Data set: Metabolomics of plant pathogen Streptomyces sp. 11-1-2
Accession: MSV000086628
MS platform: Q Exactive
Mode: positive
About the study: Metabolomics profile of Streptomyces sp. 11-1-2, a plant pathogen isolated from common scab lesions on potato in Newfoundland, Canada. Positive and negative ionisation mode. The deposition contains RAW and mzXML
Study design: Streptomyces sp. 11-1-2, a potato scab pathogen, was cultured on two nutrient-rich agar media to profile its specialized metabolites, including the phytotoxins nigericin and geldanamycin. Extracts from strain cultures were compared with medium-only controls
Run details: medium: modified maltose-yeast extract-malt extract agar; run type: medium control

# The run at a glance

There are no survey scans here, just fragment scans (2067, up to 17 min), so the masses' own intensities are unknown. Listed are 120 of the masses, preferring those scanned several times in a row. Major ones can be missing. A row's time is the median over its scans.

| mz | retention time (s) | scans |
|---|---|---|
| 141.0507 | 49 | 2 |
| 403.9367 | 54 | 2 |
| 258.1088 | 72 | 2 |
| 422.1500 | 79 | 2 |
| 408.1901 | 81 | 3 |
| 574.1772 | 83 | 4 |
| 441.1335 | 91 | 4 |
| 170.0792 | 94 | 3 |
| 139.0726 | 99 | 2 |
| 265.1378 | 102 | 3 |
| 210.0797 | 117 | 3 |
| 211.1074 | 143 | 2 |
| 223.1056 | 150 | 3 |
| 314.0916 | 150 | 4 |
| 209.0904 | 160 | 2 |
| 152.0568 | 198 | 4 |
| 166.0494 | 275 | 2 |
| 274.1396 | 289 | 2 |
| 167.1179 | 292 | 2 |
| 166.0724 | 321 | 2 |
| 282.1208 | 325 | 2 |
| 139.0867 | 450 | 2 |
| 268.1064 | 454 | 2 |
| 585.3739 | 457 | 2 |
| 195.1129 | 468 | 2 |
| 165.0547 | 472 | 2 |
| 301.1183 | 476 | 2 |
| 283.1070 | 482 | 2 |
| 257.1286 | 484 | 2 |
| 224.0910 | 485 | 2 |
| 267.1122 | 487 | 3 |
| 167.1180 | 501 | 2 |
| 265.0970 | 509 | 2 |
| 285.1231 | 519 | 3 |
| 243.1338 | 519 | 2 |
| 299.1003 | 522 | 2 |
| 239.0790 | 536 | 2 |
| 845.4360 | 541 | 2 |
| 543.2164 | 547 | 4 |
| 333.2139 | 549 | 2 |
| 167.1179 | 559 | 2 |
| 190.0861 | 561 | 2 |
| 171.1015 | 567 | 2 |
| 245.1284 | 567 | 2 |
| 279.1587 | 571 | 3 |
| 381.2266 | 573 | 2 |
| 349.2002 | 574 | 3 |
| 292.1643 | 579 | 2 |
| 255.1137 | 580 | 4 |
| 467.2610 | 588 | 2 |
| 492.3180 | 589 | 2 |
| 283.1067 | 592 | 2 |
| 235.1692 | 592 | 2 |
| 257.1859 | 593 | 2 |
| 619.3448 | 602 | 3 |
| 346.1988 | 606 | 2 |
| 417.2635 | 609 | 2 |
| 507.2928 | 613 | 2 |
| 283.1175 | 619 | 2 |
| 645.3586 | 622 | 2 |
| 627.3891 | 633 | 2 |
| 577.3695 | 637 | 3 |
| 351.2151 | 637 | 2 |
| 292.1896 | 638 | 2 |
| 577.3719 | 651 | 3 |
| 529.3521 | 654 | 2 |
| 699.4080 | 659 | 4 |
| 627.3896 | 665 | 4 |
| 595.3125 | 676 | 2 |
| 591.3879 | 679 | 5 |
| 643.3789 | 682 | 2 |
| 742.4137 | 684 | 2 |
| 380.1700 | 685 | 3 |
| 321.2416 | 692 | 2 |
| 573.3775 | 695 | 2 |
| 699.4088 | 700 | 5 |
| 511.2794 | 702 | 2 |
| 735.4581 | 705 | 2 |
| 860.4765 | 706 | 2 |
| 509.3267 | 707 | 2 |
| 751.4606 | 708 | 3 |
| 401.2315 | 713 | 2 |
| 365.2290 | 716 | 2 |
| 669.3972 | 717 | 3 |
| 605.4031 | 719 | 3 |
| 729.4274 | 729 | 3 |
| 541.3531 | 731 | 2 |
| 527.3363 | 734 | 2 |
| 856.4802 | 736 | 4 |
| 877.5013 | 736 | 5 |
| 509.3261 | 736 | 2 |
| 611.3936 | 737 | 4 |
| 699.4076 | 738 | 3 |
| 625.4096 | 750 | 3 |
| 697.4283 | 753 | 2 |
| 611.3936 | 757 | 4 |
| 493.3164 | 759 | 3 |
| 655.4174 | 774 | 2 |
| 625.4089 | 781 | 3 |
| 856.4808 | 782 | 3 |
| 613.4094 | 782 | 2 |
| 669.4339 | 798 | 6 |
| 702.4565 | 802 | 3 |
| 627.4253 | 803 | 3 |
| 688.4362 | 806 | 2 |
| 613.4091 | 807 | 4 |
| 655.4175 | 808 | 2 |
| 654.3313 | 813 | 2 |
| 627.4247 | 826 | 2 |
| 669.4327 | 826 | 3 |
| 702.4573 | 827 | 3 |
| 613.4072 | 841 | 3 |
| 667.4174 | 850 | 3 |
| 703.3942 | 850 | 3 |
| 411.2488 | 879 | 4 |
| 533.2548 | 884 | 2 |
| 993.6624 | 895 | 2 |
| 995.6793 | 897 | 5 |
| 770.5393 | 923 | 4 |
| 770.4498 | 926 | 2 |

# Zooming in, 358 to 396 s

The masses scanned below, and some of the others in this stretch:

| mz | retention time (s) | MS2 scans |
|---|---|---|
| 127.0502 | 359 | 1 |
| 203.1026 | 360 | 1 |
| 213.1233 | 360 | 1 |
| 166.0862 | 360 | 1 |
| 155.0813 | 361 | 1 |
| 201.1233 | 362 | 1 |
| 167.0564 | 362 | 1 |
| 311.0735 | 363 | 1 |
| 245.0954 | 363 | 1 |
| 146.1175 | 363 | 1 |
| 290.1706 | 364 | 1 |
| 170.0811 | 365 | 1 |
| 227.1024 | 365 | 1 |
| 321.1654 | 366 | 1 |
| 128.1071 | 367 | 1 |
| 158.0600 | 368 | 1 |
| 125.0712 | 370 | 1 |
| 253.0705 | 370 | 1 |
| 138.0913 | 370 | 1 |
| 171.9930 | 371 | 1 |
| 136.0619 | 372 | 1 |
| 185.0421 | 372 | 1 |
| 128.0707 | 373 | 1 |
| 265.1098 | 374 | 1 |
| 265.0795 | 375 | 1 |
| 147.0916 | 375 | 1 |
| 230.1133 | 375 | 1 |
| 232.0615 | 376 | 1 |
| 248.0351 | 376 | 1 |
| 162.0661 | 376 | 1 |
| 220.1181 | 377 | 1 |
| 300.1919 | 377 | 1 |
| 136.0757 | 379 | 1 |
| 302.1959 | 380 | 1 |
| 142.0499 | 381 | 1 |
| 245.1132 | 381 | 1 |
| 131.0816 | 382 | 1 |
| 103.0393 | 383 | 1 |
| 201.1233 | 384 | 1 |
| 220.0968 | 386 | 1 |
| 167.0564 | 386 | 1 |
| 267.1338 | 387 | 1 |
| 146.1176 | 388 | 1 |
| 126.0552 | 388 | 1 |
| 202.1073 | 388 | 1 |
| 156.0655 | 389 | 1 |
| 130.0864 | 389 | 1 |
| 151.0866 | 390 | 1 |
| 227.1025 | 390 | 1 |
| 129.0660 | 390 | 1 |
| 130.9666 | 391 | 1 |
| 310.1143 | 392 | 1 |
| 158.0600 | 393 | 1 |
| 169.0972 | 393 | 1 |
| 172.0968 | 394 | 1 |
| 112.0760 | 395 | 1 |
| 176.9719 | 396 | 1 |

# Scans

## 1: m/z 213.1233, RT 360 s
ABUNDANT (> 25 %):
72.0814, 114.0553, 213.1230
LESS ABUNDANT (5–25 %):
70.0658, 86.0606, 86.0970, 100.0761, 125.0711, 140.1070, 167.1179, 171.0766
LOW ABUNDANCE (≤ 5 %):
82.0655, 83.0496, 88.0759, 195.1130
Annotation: Ion C10H17N2O3+, likely [M+H]+ of C10H16N2O3; structure open. Class: Carboxylic acids and derivatives.
Peaks:
- 70.0658 C4H8N+
- 72.0814 C4H10N+
- 86.0606 C4H8NO+
- 86.0970 C5H12N+
- 88.0759 C4H10NO+
- 100.0761 C5H10NO+
- 114.0553 C5H8NO2+ (loss of C5H9NO)
- 125.0711 C6H9N2O+ (loss of C4H8O2)
- 140.1070 C8H14NO+ (loss of C2H3NO2)
- 167.1179 C9H15N2O+ (loss of CH2O2)
- 171.0766 C7H11N2O3+ (loss of C3H6)
- 213.1230 precursor
Structure candidates for C10H16N2O3 [M+H]+, most likely first:
- CC(C)C1NC(=O)C2C(O)CCN2C1=O, p=0.17
- staphyloamide B, CC(C)C1NC(=O)C2(O)CCCN2C1=O, p=0.11
- CC(C)C1NC(=O)C2CC(O)CN2C1=O, p=0.10
- other, p=0.62

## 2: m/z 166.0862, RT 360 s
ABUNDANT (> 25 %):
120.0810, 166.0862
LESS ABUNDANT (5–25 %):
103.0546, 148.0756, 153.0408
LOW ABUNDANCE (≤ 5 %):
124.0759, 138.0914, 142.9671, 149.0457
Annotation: The ion is C9H12NO2+.
Peaks:
- 103.0546 C8H7+ (loss of CH5NO2)
- 120.0810 C8H10N+ (loss of CH2O2)
- 148.0756 C9H10NO+ (loss of H2O)
- 166.0862 precursor

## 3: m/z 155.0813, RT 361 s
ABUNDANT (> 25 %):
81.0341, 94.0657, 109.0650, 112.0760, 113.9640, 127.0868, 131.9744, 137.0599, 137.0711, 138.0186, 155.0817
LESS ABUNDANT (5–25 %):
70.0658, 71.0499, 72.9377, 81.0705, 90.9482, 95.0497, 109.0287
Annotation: Ion C7H11N2O2+, likely [M+H]+ of C7H10N2O2; structure open.
Peaks:
- 70.0658 C4H8N+ (loss of C3H3NO2)
- 71.0499 C4H7O+ (loss of C3H4N2O)
- 81.0341 C5H5O+ (loss of C2H6N2O)
- 81.0705 C6H9+ (loss of CH2N2O2)
- 94.0657 C6H8N+ (loss of CH3NO2)
- 95.0497 C6H7O+ (loss of CH4N2O)
- 109.0287 C6H5O2+ (loss of CH6N2)
- 112.0760 C6H10NO+ (loss of HNCO)
- 127.0868 C6H11N2O+ (loss of CO)
- 137.0711 C7H9N2O+ (loss of H2O)
- 155.0817 precursor

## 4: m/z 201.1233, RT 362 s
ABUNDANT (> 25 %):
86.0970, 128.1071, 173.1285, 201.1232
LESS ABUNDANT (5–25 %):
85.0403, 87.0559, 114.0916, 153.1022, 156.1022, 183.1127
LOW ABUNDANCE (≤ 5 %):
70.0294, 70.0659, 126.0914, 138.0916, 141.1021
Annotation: The ion is C9H17N2O3+. Class: Carboxylic acids and derivatives.
Peaks:
- 85.0403 C3H5N2O+
- 86.0970 C5H12N+
- 87.0559 C3H7N2O+
- 114.0916 C6H12NO+ (loss of C3H5NO2)
- 128.1071 C7H14NO+ (loss of C2H3NO2)
- 153.1022 C8H13N2O+ (loss of CH4O2)
- 156.1022 C8H14NO2+ (loss of CH3NO)
- 173.1285 C8H17N2O2+ (loss of CO)
- 183.1127 C9H15N2O2+ (loss of H2O)
- 201.1232 precursor

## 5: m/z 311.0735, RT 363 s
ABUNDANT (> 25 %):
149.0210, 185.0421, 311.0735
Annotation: Ion C12H16NaO8+, likely [M+Na]+ of C12H16O8; structure open.
Peaks:
- 149.0210 C6H6NaO3+
- 185.0421 C6H10NaO5+
- 311.0735 precursor
Structure candidates for C12H16O8 [M+Na]+, most likely first:
- Glucosylisomaltol, CC(=O)c1occc1OC1OC(CO)C(O)C(O)C1O, p=0.28
- Cc1occc(=O)c1OC1OC(CO)C(O)C(O)C1O, p=0.15
- CC(=O)c1cc(OC2OC(CO)C(O)C(O)C2O)co1, p=0.10
- 4-(beta-d-glucopyranosyloxy)-6-methyl-2h-pyran-2-one, Cc1cc(OC2OC(CO)C(O)C(O)C2O)cc(=O)o1, p=0.08
- other, p=0.39

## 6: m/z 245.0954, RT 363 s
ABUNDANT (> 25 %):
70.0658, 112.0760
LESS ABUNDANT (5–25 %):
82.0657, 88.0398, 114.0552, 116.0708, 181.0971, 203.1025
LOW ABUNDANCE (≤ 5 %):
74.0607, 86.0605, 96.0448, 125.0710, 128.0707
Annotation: Tentative composition C10H17N2O3S+. Class: Carboxylic acids and derivatives.
Peaks:
- 70.0658 C4H8N+
- 74.0607 C3H8NO+
- 82.0657 C5H8N+
- 86.0605 C4H8NO+
- 88.0398 C3H6NO2+
- 112.0760 C6H10NO+
- 114.0552 C5H8NO2+
- 116.0708 C5H10NO2+
- 181.0971 C9H13N2O2+ (loss of CH4OS)
Structure candidates for C10H16N2O3S [M+H]+, most likely first:
- Cyclo(L-Pro-OMet), C[S+]([O-])CCC1NC(=O)C2CCCN2C1=O, p=0.10
- other, p=0.90

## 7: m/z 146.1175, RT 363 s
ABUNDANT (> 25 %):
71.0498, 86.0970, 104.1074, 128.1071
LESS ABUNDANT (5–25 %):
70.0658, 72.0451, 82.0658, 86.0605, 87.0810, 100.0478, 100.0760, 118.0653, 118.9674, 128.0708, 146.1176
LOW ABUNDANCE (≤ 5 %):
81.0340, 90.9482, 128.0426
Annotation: The ion is C7H16NO2+.
Peaks:
- 70.0658 C4H8N+ (loss of C3H8O2)
- 71.0498 C4H7O+ (loss of C3H9NO)
- 72.0451 C3H6NO+ (loss of C4H10O)
- 82.0658 C5H8N+
- 86.0605 C4H8NO+ (loss of C3H8O)
- 86.0970 C5H12N+ (loss of C2H4O2)
- 87.0810 C5H11O+ (loss of C2H5NO)
- 100.0760 C5H10NO+ (loss of C2H6O)
- 104.1074 C5H14NO+ (loss of C2H2O)
- 128.1071 C7H14NO+ (loss of H2O)
- 146.1176 precursor

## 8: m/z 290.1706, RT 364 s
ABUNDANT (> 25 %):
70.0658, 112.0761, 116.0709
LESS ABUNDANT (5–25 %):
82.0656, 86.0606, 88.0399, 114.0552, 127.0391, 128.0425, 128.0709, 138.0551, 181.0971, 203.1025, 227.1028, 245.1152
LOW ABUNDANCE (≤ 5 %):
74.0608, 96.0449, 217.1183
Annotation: Tentative composition C12H24N3O5+.
Peaks:
- 70.0658 C4H8N+
- 74.0608 C3H8NO+
- 82.0656 C5H8N+
- 86.0606 C4H8NO+
- 88.0399 C3H6NO2+
- 96.0449 C5H6NO+
- 112.0761 C6H10NO+
- 114.0552 C5H8NO2+
- 116.0709 C5H10NO2+
- 127.0391 C6H7O3+
- 128.0709 C6H10NO2+
- 138.0551 C7H8NO2+
- 181.0971 C9H13N2O2+
- 203.1025 C8H15N2O4+ (loss of C4H9NO)
- 217.1183 C9H17N2O4+ (loss of C3H7NO)
- 227.1028 C10H15N2O4+

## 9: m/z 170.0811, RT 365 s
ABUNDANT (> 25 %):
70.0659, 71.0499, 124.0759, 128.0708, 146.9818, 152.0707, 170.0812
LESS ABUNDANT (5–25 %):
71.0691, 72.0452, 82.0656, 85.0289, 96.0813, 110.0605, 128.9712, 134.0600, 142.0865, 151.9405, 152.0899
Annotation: The ion is C8H12NO3+.
Peaks:
- 70.0659 C4H8N+
- 71.0499 C4H7O+ (loss of C4H5NO2)
- 72.0452 C3H6NO+ (loss of C5H6O2)
- 82.0656 C5H8N+ (loss of C3H4O3)
- 85.0289 C4H5O2+ (loss of C4H7NO)
- 96.0813 C6H10N+ (loss of C2H2O3)
- 110.0605 C6H8NO+ (loss of C2H4O2)
- 124.0759 C7H10NO+ (loss of CH2O2)
- 128.0708 C6H10NO2+ (loss of C2H2O)
- 134.0600 C8H8NO+ (loss of 2 H2O)
- 142.0865 C7H12NO2+ (loss of CO)
- 152.0707 C8H10NO2+ (loss of H2O)
- 170.0812 precursor

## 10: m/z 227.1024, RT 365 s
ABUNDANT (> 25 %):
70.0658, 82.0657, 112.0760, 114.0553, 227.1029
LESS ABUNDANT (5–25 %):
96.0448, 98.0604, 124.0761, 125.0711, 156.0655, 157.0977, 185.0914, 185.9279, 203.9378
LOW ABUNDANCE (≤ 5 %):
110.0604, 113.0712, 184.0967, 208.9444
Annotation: The ion is C10H15N2O4+.
Peaks:
- 70.0658 C4H8N+
- 82.0657 C5H8N+
- 96.0448 C5H6NO+
- 98.0604 C5H8NO+
- 112.0760 C6H10NO+
- 113.0712 C5H9N2O+
- 114.0553 C5H8NO2+
- 124.0761 C7H10NO+
- 125.0711 C6H9N2O+
- 156.0655 C7H10NO3+ (loss of C3H5NO)
- 157.0977 C7H13N2O2+ (loss of C3H2O2)
- 184.0967 C9H14NO3+ (loss of HNCO)
- 185.0914 C8H13N2O3+ (loss of C2H2O)
- 227.1029 precursor

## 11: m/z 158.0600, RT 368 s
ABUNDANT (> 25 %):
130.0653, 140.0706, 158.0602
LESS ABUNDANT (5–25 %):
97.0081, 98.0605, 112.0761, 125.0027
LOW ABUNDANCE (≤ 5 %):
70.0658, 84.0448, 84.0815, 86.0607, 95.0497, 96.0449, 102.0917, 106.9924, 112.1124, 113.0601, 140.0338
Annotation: The ion is C10H8NO+. Another ion of the same compound would help confirm this.

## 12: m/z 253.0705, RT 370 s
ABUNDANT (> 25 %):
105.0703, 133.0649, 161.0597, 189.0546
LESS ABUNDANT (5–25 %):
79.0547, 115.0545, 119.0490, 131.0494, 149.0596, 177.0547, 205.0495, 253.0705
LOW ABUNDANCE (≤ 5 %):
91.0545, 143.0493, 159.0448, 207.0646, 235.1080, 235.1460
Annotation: Ion C12H13O6+, likely [M+H]+ of C12H12O6; structure open.
Peaks:
- 79.0547 C6H7+
- 105.0703 C8H9+
- 115.0545 C9H7+
- 119.0490 C8H7O+
- 131.0494 C9H7O+
- 133.0649 C9H9O+
- 149.0596 C9H9O2+
- 161.0597 C10H9O2+ (loss of C2H4O4)
- 177.0547 C10H9O3+ (loss of C2H4O3)
- 189.0546 C11H9O3+ (loss of CH2O2 + H2O)
- 205.0495 C11H9O4+ (loss of CH4O2)
- 207.0646 C11H11O4+ (loss of CH2O2)
- 253.0705 precursor

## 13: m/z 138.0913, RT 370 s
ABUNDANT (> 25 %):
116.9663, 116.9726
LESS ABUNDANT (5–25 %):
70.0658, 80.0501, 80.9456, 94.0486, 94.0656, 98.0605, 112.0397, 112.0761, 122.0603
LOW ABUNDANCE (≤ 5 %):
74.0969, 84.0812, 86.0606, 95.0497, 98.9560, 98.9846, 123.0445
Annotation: The ion is C8H12NO+. Some main peaks are unassigned, so the spectrum may be mixed.

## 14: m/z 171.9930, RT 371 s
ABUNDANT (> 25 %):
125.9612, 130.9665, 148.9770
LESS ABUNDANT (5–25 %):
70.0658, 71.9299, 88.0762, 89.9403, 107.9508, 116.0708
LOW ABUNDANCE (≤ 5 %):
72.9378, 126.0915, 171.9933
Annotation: Likely inorganic or metal-containing ion.

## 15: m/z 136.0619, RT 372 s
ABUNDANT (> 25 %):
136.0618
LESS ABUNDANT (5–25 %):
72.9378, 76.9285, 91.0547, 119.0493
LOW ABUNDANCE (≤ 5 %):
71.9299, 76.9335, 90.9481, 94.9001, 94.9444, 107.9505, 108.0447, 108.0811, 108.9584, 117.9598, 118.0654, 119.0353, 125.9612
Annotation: Tentative composition C5H6N5+.

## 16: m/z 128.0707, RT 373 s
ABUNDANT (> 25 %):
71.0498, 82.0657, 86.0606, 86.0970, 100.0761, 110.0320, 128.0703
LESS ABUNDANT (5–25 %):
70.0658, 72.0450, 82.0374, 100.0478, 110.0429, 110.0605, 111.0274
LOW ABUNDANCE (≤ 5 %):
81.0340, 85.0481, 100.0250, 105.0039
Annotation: The ion is C6H10NO2+.
Peaks:
- 70.0658 C4H8N+ (loss of C2H2O2)
- 71.0498 C4H7O+ (loss of C2H3NO)
- 72.0450 C3H6NO+ (loss of C3H4O)
- 82.0657 C5H8N+ (loss of CH2O2)
- 86.0606 C4H8NO+ (loss of C2H2O)
- 100.0761 C5H10NO+ (loss of CO)
- 110.0605 C6H8NO+ (loss of H2O)
- 128.0703 precursor

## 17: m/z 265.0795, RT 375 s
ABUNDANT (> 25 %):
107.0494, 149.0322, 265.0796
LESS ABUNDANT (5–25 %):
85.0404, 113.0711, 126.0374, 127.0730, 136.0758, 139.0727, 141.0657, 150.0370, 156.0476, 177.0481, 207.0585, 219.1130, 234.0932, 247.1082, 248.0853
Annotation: Ion C10H14N2NaO5+, likely [M+Na]+ of C10H14N2O5; structure open.
Peaks:
- 85.0404 C3H5N2O+
- 107.0494 C7H7O+
- 113.0711 C5H9N2O+
- 136.0758 C8H10NO+
- 139.0727 C6H12NaO2+
- 141.0657 C6H9N2O2+
- 149.0322 C5H6N2NaO2+
- 177.0481 C3H10N2NaO5+ (loss of C7H4)
- 265.0796 precursor
Structure candidates for C10H14N2O5 [M+Na]+, most likely first:
- Thymidine, Cc1cn(C2CC(O)C(CO)O2)c(=O)[nH]c1=O, p=0.13
- other, p=0.87

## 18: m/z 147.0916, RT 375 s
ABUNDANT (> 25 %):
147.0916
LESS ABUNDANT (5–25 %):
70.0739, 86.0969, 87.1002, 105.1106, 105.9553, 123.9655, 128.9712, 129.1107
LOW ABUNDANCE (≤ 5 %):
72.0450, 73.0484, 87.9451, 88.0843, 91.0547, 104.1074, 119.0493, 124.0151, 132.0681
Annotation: Tentative composition C9H11N2+.

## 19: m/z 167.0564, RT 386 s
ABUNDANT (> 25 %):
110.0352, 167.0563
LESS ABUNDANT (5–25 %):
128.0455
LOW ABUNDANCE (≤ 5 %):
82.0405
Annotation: Ion C6H7N4O2+, likely [M+H]+ of C6H6N4O2; structure open. Class: Imidazopyrimidines.
Peaks:
- 110.0352 C4H4N3O+ (loss of C2H3NO)
- 128.0455 C4H6N3O2+ (loss of C2HN)
- 167.0563 precursor
Structure candidates for C6H6N4O2 [M+H]+, most likely first:
- 1-Methylxanthine, Cn1c(=O)[nH]c2nc[nH]c2c1=O, p=0.46
- 3-imino-5-methylpyrrolo[3,4-c]pyrazole-4,6-diol, Cn1c(O)c2c(c1O)C(=N)N=N2, p=0.07
- 2-methoxy-1,7-dihydropurin-6-one, COc1nc2nc[nH]c2c(=O)[nH]1, p=0.04
- other, p=0.43

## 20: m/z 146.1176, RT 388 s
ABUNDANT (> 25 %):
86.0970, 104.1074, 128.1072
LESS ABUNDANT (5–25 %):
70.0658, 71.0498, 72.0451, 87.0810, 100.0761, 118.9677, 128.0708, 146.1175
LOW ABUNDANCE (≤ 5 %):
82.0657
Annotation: The ion is C7H16NO2+.
Peaks:
- 70.0658 C4H8N+ (loss of C3H8O2)
- 71.0498 C4H7O+ (loss of C3H9NO)
- 72.0451 C3H6NO+ (loss of C4H10O)
- 86.0970 C5H12N+ (loss of C2H4O2)
- 87.0810 C5H11O+ (loss of C2H5NO)
- 100.0761 C5H10NO+ (loss of C2H6O)
- 104.1074 C5H14NO+ (loss of C2H2O)
- 128.1072 C7H14NO+ (loss of H2O)
- 146.1175 precursor

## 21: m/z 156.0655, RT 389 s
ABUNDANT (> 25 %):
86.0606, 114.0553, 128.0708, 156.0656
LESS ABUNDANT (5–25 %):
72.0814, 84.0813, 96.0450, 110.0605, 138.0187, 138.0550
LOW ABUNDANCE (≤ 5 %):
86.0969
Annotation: The ion is C7H10NO3+.
Peaks:
- 72.0814 C4H10N+ (loss of C3O3)
- 84.0813 C5H10N+ (loss of C2O3)
- 86.0606 C4H8NO+ (loss of C3H2O2)
- 96.0450 C5H6NO+ (loss of C2H4O2)
- 110.0605 C6H8NO+ (loss of CH2O2)
- 114.0553 C5H8NO2+ (loss of C2H2O)
- 128.0708 C6H10NO2+ (loss of CO)
- 138.0550 C7H8NO2+ (loss of H2O)
- 156.0656 precursor

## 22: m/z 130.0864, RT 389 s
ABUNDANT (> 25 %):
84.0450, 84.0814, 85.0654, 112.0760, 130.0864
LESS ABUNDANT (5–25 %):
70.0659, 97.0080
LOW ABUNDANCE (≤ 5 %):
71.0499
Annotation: Ion C6H12NO2+, likely [M+H]+ of C6H11NO2; structure open.
Peaks:
- 70.0659 C4H8N+ (loss of C2H4O2)
- 71.0499 C4H7O+ (loss of C2H5NO)
- 84.0450 C4H6NO+ (loss of C2H6O)
- 84.0814 C5H10N+ (loss of CH2O2)
- 85.0654 C5H9O+ (loss of CH3NO)
- 112.0760 C6H10NO+ (loss of H2O)
- 130.0864 precursor

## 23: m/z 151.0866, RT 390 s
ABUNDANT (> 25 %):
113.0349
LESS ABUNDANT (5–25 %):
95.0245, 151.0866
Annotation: The ion is C8H11N2O+. Some main peaks are unassigned, so the spectrum may be mixed.

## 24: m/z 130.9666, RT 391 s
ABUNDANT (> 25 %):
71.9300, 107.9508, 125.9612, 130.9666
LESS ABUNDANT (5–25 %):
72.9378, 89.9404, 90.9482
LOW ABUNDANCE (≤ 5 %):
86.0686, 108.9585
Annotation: Likely inorganic or metal-containing ion.

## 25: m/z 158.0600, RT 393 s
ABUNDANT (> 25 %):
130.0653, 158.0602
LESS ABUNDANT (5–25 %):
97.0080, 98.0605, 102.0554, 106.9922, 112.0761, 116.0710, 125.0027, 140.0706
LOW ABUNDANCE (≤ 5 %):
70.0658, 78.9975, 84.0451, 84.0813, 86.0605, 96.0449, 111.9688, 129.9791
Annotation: Tentative composition C10H8NO+.

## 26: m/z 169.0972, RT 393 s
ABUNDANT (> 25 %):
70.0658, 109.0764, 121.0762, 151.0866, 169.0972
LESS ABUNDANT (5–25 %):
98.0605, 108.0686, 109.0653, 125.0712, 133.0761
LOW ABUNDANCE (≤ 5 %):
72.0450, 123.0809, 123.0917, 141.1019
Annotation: Ion C8H13N2O2+, likely [M+H]+ of C8H12N2O2; structure open.
Peaks:
- 70.0658 C4H8N+ (loss of C4H5NO2)
- 98.0605 C5H8NO+ (loss of C3H5NO)
- 109.0653 C7H9O+ (loss of CH4N2O)
- 109.0764 C6H9N2+ (loss of C2H4O2)
- 121.0762 C7H9N2+ (loss of CH4O2)
- 123.0917 C7H11N2+ (loss of CH2O2)
- 125.0712 C6H9N2O+ (loss of C2H4O)
- 133.0761 C8H9N2+ (loss of 2 H2O)
- 141.1019 C7H13N2O+ (loss of CO)
- 151.0866 C8H11N2O+ (loss of H2O)
- 169.0972 precursor
Structure candidates for C8H12N2O2 [M+H]+, most likely first:
- Cyclo(-Ala-Pro), CC1N=C(O)C2CCCN2C1=O, p=0.54
- N-ethenyl-N-[2-[ethenyl(formyl)amino]ethyl]formamide, C=CN(C=O)CCN(C=C)C=O, p=0.03
- 3-[2-[[(Z)-3-oxoprop-1-enyl]amino]ethylamino]prop-2-enal, O=CC=CNCCNC=CC=O, p=0.03
- other, p=0.40

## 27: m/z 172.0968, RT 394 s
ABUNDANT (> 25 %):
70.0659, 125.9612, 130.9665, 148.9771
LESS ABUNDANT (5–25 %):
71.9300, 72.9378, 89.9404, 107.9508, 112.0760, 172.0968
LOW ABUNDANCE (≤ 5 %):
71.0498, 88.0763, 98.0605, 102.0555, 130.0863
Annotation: Ion C8H14NO3+, likely [M+H]+ of C8H13NO3; structure open. Some main peaks are unassigned, so the spectrum may be mixed.

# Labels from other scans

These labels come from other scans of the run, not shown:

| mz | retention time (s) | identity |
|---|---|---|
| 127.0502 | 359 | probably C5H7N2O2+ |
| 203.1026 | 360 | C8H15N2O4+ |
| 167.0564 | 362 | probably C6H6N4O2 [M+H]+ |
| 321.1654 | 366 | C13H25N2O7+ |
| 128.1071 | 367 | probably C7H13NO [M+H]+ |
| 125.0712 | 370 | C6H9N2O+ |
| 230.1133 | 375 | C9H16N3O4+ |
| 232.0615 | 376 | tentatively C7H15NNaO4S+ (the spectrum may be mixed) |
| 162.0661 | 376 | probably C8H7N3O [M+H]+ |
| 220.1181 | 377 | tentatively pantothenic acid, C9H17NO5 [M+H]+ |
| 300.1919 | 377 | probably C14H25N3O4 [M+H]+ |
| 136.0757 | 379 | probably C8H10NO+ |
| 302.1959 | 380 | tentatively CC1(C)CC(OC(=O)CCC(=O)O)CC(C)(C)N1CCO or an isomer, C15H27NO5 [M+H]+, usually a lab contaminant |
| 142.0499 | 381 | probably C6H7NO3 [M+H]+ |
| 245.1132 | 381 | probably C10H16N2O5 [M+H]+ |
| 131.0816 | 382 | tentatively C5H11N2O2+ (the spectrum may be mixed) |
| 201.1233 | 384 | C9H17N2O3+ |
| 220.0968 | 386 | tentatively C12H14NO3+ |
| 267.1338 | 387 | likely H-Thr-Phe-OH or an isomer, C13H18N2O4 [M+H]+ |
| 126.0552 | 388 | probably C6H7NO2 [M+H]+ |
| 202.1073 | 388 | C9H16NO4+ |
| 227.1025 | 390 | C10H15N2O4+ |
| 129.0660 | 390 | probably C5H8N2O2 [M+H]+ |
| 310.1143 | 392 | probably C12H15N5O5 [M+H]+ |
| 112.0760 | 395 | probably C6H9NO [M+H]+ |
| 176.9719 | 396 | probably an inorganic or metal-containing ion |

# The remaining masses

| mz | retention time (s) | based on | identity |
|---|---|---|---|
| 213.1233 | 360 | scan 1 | probably C10H16N2O3 [M+H]+ |
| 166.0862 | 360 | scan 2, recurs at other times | C9H12NO2+ (perhaps background, or a peak's tail) |
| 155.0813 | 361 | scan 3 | probably C7H10N2O2 [M+H]+ |
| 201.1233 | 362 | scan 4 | C9H17N2O3+ |
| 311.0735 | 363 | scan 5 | probably C12H16O8 [M+Na]+ |
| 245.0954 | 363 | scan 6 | tentatively C10H17N2O3S+ |
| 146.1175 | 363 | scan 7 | C7H16NO2+ |
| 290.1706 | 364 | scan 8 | tentatively C12H24N3O5+ |
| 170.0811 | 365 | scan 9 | C8H12NO3+ |
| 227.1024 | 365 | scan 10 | C10H15N2O4+ |
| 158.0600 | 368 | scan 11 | probably C10H8NO+ |
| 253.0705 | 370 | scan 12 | probably C12H12O6 [M+H]+ |
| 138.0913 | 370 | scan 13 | probably C8H12NO+ (the spectrum may be mixed) |
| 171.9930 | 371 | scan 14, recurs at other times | probably an inorganic or metal-containing ion (perhaps background, or a peak's tail) |
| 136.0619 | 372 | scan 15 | tentatively C5H6N5+ |
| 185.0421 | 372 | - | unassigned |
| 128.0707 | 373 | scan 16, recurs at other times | C6H10NO2+ (perhaps background, or a peak's tail) |
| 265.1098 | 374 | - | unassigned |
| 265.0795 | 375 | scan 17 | probably C10H14N2O5 [M+Na]+ |
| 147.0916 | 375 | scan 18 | tentatively C9H11N2+ |
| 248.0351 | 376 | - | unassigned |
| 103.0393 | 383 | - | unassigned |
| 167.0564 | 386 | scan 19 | probably C6H6N4O2 [M+H]+ |
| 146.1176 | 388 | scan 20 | C7H16NO2+ |
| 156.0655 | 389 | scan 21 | C7H10NO3+ |
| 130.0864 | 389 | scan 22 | probably C6H11NO2 [M+H]+ |
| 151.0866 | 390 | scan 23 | probably C8H11N2O+ (the spectrum may be mixed) |
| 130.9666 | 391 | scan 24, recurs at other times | probably an inorganic or metal-containing ion (perhaps background, or a peak's tail) |
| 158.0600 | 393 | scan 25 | tentatively C10H8NO+ |
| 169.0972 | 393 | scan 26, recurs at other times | probably C8H12N2O2 [M+H]+ (perhaps background, or a peak's tail) |
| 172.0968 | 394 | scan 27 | probably C8H13NO3 [M+H]+ (the spectrum may be mixed) |